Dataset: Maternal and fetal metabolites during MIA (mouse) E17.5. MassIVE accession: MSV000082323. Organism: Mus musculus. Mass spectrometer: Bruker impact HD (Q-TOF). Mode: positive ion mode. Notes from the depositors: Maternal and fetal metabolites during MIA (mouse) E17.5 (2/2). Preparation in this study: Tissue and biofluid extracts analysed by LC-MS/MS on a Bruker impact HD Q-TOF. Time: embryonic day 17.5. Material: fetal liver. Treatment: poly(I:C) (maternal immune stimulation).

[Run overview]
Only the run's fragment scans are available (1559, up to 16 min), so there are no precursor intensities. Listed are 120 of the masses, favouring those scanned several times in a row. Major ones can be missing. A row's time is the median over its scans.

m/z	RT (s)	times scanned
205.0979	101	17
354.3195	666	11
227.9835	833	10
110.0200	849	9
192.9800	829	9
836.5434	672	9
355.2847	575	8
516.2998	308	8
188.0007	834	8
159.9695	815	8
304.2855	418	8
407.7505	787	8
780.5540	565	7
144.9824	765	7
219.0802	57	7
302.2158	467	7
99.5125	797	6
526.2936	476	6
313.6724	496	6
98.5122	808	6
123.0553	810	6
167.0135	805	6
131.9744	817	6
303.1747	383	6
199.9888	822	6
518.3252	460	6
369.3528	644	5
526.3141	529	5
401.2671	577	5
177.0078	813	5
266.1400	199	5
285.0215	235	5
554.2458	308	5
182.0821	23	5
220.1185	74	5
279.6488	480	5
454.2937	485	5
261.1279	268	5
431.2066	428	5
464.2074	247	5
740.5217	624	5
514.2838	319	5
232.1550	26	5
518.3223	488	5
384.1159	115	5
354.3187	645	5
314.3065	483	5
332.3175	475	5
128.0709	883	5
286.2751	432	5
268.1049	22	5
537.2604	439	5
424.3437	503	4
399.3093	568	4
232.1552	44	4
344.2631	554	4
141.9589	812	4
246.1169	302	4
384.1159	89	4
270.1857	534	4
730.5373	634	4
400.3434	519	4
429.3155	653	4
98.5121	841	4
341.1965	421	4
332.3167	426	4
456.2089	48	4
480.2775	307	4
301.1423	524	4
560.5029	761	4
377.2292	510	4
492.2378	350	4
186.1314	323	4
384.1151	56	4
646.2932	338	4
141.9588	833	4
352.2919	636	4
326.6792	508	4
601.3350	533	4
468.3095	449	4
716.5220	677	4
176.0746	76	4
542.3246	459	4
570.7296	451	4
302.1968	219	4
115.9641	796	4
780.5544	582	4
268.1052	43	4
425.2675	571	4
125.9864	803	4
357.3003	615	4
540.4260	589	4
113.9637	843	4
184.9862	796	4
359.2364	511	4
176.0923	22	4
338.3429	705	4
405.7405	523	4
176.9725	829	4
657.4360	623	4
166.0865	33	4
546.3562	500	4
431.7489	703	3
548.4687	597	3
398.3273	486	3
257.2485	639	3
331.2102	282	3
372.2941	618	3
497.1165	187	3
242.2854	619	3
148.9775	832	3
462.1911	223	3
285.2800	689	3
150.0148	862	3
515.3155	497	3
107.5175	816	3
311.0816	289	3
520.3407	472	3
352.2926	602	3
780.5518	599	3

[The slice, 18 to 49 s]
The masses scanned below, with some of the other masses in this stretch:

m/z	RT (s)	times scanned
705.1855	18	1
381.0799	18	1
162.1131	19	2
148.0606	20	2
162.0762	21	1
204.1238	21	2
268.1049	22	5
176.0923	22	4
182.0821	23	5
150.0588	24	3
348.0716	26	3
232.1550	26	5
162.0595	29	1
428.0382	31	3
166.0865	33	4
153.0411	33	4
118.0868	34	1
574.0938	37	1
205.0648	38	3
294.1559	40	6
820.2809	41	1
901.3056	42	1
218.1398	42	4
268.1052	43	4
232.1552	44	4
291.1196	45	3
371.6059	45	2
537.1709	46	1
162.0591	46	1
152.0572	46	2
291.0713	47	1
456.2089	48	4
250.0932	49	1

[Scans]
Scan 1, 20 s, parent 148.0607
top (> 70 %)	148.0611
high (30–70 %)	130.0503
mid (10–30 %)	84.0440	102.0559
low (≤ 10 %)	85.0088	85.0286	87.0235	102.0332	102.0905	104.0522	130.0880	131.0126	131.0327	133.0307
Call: C5H9NO4, seen as [M+H]+; assigned to glutamic acid, NC(CCC(=O)O)C(=O)O. Estimated probability 0.93. Class: Carboxylic acids and derivatives.
Ranked candidates for C5H9NO4 [M+H]+:
- glutamic acid, NC(CCC(=O)O)C(=O)O, p=93%
- not listed, p=7%
Peak assignments:
- 84.0440 C4H6NO+ (CH2O2 + H2O lost)
- 85.0286 C4H5O2+ (CH5NO2 lost)
- 102.0559 C4H8NO2+ (CH2O2 lost)
- 130.0503 C5H8NO3+ (H2O lost)
- 148.0611 precursor

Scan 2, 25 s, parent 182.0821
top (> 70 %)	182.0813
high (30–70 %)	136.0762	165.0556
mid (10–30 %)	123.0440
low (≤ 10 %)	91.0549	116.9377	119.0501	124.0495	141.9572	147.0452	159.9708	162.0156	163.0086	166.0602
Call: C9H11NO3, [M+H]+: Tyrosine or an isomer (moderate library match). NC(Cc1ccc(O)cc1)C(=O)O.
Peak assignments:
- 91.0549 C7H7+ (C2H5NO3 lost)
- 119.0501 C8H7O+ (CH5NO2 lost)
- 123.0440 C7H7O2+ (C2H5NO lost)
- 136.0762 C8H10NO+ (CH2O2 lost)
- 147.0452 C9H7O2+ (H2O + NH3 lost)
- 165.0556 C9H9O3+ (NH3 lost)
- 182.0813 precursor

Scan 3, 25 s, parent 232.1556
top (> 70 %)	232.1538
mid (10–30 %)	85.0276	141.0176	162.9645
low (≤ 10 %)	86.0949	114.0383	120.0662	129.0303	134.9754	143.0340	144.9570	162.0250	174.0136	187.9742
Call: The ion is C11H22NO4+. A better scan would help confirm this.

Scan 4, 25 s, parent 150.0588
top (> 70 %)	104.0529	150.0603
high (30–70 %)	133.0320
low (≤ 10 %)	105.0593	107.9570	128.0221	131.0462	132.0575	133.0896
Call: Likely Methionine, CSCCC(N)C(=O)O (C5H11NO2S, [M+H]+). Estimated probability 0.86. Class: Carboxylic acids and derivatives.
Ranked candidates for C5H11NO2S [M+H]+:
- Methionine, CSCCC(N)C(=O)O, p=86%
- not listed, p=14%
Peak assignments:
- 104.0529 C4H10NS+ (CH2O2 lost)
- 133.0320 C5H9O2S+ (NH3 lost)
- 150.0603 precursor

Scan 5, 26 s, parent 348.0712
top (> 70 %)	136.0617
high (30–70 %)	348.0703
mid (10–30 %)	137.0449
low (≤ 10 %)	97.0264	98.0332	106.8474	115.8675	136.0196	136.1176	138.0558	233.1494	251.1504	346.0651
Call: [M+H]+ of C10H14N5O7P; probably adenosine 5'-monophosphate, Nc1ncnc2c1ncn2C1OC(COP(=O)(O)O)C(O)C1O or a near isomer. Estimated probability 0.74.
Ranked candidates for C10H14N5O7P [M+H]+:
- adenosine 5'-monophosphate, Nc1ncnc2c1ncn2C1OC(COP(=O)(O)O)C(O)C1O, p=36%
- 2'-Adenylic acid, Nc1ncnc2c1ncn2C1OC(CO)C(O)C1OP(=O)(O)O, p=18%
- 3'-AMP, Nc1ncnc2c1ncn2C1OC(CO)C(OP(=O)(O)O)C1O, p=9%
- Alpha-adenosine monophosphate, Nc1ncnc2ncn(C3OC(COP(=O)(O)O)C(O)C3O)c12, p=5%
- N=c1ncn(C2OC(COP(=O)(O)O)C(O)C2O)c2nc[nH]c12, p=4%
- not listed, p=28%

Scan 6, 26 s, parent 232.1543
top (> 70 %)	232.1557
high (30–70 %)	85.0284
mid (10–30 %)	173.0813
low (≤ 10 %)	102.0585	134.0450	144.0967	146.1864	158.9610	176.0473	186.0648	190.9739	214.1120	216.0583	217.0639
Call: The ion is C11H22NO4+.

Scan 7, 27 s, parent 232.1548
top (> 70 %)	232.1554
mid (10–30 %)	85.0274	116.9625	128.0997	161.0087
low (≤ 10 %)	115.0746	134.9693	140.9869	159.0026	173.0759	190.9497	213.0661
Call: The ion is C11H22NO4+. A better scan would help confirm this.

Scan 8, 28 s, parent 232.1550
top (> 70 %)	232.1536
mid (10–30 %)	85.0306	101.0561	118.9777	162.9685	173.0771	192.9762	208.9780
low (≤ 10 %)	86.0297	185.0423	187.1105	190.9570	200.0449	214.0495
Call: Best ion formula, uncertain: C11H22NO4+. Some main peaks are unassigned, so the spectrum may be mixed.

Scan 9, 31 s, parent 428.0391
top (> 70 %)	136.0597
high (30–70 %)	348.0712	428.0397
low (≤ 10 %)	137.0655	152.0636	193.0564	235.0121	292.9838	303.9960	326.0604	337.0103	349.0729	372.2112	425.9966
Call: Tentatively Adenosine 5'-diphosphate, Nc1ncnc2c1ncn2C1OC(COP(=O)(O)OP(=O)(O)O)C(O)C1O or a related isomer (C10H15N5O10P2, [M+H]+). Estimated probability 0.56. Class: Purine nucleotides.
Ranked candidates for C10H15N5O10P2 [M+H]+:
- Adenosine 5'-diphosphate, Nc1ncnc2c1ncn2C1OC(COP(=O)(O)OP(=O)(O)O)C(O)C1O, p=36%
- Nc1ncnc2c1ncn2C1OC(CO)C(OP(=O)(O)OP(=O)(O)O)C1O, p=6%
- Adenosine 3',5'-diphosphate, Nc1ncnc2c1ncn2C1OC(COP(=O)(O)O)C(OP(=O)(O)O)C1O, p=3%
- not listed, p=55%
Peak assignments:
- 193.0564 C4H9N4O5+
- 235.0121 C6H8N2O6P+ (C4H8N3O4P lost)
- 337.0103 C8H11N4O7P2+ (C2H5NO3 lost)
- 348.0712 C10H15N5O7P+ (HPO3 lost)
- 428.0397 precursor

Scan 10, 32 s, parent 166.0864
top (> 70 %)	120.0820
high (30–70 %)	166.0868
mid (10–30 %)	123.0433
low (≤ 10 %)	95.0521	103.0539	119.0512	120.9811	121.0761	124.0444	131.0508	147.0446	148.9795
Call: [M+H]+ of C9H11NO2; best candidate, uncertain: Phenylalanine, NC(Cc1ccccc1)C(=O)O. A better scan would help confirm this. Estimated probability 0.60.
Ranked candidates for C9H11NO2 [M+H]+:
- Phenylalanine, NC(Cc1ccccc1)C(=O)O, p=60%
- not listed, p=40%
Peak assignments:
- 103.0539 C8H7+ (CH5NO2 lost)
- 120.0820 C8H10N+ (CH2O2 lost)
- 166.0868 precursor

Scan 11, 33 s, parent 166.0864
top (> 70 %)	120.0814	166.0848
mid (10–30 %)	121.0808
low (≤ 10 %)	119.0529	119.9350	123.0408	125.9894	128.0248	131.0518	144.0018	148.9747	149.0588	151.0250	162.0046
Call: Precursor loses CH2O2 to 120.0814. Low-mass fragments fit 120.0814 C8H10N+. Commonly read as 120.0814 (phenylalanine immonium), though other structures fit. Ranked ion formulas (unconfirmed): C9H12NO2+ 0.31. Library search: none.

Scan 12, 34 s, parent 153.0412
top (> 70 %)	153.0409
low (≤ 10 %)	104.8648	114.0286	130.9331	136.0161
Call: Best ion formula, uncertain: C5H5N4O2+.

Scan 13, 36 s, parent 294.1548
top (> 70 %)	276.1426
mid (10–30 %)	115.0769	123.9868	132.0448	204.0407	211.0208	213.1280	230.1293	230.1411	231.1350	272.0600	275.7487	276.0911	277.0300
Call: The ion is C12H24NO7+. A better scan would help confirm this. Some main peaks are unassigned, so the spectrum may be mixed.

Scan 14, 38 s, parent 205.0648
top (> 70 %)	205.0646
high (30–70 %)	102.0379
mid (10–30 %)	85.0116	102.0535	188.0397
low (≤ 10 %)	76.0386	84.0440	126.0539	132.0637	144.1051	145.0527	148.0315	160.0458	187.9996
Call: C7H13N2O3S+; most likely C7H12N2O3S as [M+H]+. No structure assigned. A better scan would help confirm this. Estimated probability 0.80.
Ranked candidates for C7H12N2O3S [M+H]+:
- 2-[(2-methyl-1,3-thiazolidine-4-carbonyl)amino]acetic acid, CC1NC(C(=O)NCC(=O)O)CS1, p=29%
- not listed, p=71%
Peak assignments:
- 76.0386 C2H6NO2+ (C5H7NOS lost)
- 84.0440 C4H6NO+ (C3H7NO2S lost)
- 85.0116 C4H5S+ (C3H8N2O3 lost)
- 102.0379 C4H8NS+ (C3H5NO3 lost)
- 205.0646 precursor

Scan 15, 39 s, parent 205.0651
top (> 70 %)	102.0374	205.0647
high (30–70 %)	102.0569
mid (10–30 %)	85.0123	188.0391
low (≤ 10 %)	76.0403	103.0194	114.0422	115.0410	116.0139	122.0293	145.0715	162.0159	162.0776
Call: C7H13N2O3S+; most likely C7H12N2O3S as [M+H]+. No structure assigned. Estimated probability 0.80. Class: Carboxylic acids and derivatives. A better scan would help confirm this.
Ranked candidates for C7H12N2O3S [M+H]+:
- 2-[(2-methyl-1,3-thiazolidine-4-carbonyl)amino]acetic acid, CC1NC(C(=O)NCC(=O)O)CS1, p=29%
- not listed, p=71%
Peak assignments:
- 76.0403 C2H6NO2+ (C5H7NOS lost)
- 102.0374 C4H8NS+ (C3H5NO3 lost)
- 188.0391 C7H10NO3S+ (NH3 lost)
- 205.0647 precursor

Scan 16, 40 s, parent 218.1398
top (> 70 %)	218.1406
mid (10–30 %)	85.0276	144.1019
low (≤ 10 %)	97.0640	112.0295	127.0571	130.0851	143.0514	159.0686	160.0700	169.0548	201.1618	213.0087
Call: The ion is C10H20NO4+.

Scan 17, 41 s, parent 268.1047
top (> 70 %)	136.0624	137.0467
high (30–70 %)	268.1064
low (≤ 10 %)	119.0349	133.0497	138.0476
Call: Likely Adenosine, Nc1ncnc2c1ncn2C1OC(CO)C(O)C1O (C10H13N5O4, [M+H]+). Estimated probability 0.81. Class: Purine nucleosides.
Ranked candidates for C10H13N5O4 [M+H]+:
- Adenosine, Nc1ncnc2c1ncn2C1OC(CO)C(O)C1O, p=81%
- not listed, p=19%
Peak assignments:
- 136.0624 C5H6N5+ protonated adenine
- 137.0467 C5H5N4O+ (C5H9NO3 lost)
- 268.1064 precursor

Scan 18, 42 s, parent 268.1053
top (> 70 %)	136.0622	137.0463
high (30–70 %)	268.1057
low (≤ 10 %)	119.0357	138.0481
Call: Likely Adenosine, Nc1ncnc2c1ncn2C1OC(CO)C(O)C1O (C10H13N5O4, [M+H]+). Estimated probability 0.81. Class: Purine nucleosides.
Ranked candidates for C10H13N5O4 [M+H]+:
- Adenosine, Nc1ncnc2c1ncn2C1OC(CO)C(O)C1O, p=81%
- not listed, p=19%
Peak assignments:
- 136.0622 C5H6N5+ protonated adenine
- 137.0463 C5H5N4O+ (C5H9NO3 lost)
- 268.1057 precursor

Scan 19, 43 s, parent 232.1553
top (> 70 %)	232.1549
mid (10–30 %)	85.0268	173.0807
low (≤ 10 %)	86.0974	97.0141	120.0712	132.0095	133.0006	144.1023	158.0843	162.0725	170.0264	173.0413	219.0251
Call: The ion is C11H22NO4+.

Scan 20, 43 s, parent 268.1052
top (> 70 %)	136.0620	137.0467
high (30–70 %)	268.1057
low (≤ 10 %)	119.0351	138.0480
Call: Likely Adenosine, Nc1ncnc2c1ncn2C1OC(CO)C(O)C1O (C10H13N5O4, [M+H]+). Estimated probability 0.82.
Ranked candidates for C10H13N5O4 [M+H]+:
- Adenosine, Nc1ncnc2c1ncn2C1OC(CO)C(O)C1O, p=82%
- not listed, p=18%
Peak assignments:
- 136.0620 C5H6N5+ protonated adenine
- 137.0467 C5H5N4O+ (C5H9NO3 lost)
- 268.1057 precursor

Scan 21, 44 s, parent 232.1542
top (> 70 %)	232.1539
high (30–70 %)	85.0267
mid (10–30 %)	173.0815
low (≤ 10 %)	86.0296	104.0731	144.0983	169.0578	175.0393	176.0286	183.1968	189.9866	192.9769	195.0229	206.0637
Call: The ion is C11H22NO4+.

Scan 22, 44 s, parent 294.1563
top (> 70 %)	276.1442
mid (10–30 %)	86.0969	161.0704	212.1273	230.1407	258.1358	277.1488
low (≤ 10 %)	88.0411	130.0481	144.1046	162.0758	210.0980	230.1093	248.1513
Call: Best ion formula, uncertain: C12H24NO7+. Estimated probability 0.83.
Peak assignments:
- 86.0969 C5H12N+
- 210.0980 C7H16NO6+ (C5H8O lost)
- 230.1407 C11H20NO4+ (CH2O2 + H2O lost)
- 248.1513 C11H22NO5+ (CH2O2 lost)
- 258.1358 C12H20NO5+ (2 H2O lost)
- 276.1442 C12H22NO6+ (H2O lost)

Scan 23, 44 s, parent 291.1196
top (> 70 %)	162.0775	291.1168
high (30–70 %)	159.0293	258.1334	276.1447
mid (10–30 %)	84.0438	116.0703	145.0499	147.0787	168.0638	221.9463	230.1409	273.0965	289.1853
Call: Precursor loses C5H7NO3 to 162.0775. Low-mass fragments fit 116.0703 C5H10NO2+, 84.0438 C4H6NO+. Commonly read as 84.0438 (glutamate or glutamine fragment), though other structures fit. Formula: undetermined. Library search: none.

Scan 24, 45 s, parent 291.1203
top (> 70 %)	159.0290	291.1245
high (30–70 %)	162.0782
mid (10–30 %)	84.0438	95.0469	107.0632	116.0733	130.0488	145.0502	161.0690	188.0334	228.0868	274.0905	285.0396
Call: Precursor loses C5H7NO3 to 162.0782. Low-mass fragments fit 84.0438 C4H6NO+. Commonly read as 84.0438 (glutamate or glutamine fragment), though other structures fit. Formula: undetermined. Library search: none.

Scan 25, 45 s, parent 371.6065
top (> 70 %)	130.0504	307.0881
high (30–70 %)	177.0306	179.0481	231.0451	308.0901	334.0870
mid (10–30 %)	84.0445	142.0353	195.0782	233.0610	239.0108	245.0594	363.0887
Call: Low-mass fragments fit 130.0504 C5H8NO3+, 84.0445 C4H6NO+. Commonly read as 84.0445 (glutamate or glutamine fragment), though other structures fit. Formula: undetermined. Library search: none.

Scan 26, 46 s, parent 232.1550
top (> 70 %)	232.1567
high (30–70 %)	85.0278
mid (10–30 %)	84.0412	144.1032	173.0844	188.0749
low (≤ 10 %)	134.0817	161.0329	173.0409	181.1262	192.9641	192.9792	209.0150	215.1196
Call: Best ion formula, uncertain: C11H22NO4+.

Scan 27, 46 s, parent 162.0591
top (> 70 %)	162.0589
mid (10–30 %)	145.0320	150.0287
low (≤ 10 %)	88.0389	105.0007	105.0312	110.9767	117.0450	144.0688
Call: C6H12NO2S+; most likely C6H11NO2S as [M+H]+. No structure assigned.

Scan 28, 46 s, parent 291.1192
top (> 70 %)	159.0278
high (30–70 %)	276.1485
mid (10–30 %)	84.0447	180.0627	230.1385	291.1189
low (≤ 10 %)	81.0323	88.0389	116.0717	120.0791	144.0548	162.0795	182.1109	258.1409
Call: Best ion formula, uncertain: C11H19N2O7+. This spectrum alone may not be enough to confirm it.

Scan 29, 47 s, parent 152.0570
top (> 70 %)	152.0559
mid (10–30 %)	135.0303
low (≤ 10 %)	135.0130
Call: Best ion formula, uncertain: C5H6N5O+. A better scan would help confirm this. Estimated probability 0.90.
Peak assignments:
- 135.0303 C5H3N4O+ (NH3 lost)
- 152.0559 precursor

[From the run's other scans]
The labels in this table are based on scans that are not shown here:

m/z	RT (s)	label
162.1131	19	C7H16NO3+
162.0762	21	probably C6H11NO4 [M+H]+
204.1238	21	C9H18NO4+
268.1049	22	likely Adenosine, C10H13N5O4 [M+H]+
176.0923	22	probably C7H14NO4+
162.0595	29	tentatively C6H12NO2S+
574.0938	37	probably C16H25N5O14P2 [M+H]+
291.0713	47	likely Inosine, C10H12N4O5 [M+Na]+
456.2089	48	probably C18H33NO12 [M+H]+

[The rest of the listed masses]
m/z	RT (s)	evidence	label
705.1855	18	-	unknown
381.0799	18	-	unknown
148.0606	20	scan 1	glutamic acid, C5H9NO4 [M+H]+
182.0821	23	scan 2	tentatively Tyrosine or an isomer, C9H11NO3 [M+H]+
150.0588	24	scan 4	likely Methionine, C5H11NO2S [M+H]+
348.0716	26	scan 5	likely adenosine 5'-monophosphate or an isomer, C10H14N5O7P [M+H]+
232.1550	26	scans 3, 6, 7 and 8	probably C11H22NO4+
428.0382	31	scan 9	tentatively Adenosine 5'-diphosphate or an isomer, C10H15N5O10P2 [M+H]+
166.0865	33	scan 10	tentatively Phenylalanine, C9H11NO2 [M+H]+
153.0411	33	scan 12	tentatively C5H5N4O2+
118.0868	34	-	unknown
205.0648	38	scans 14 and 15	probably C7H12N2O3S [M+H]+
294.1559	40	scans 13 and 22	probably C12H24NO7+ (the spectrum may be mixed)
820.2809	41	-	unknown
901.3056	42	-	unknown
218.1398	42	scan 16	probably C10H20NO4+
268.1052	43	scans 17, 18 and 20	likely Adenosine, C10H13N5O4 [M+H]+
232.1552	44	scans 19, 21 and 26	probably C11H22NO4+
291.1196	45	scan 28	tentatively C11H19N2O7+
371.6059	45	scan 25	unknown
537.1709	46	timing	probably [2M+H]+ of the molecule that gives 291.0713 (likely Inosine)
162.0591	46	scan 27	probably C6H11NO2S [M+H]+
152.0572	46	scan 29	tentatively C5H6N5O+
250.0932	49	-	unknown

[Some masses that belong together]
- At 47 s, 2 masses probably come from one molecule, likely Inosine (C10H12N4O5): 291.0713 [M+Na]+ and 537.1709 [2M+H]+.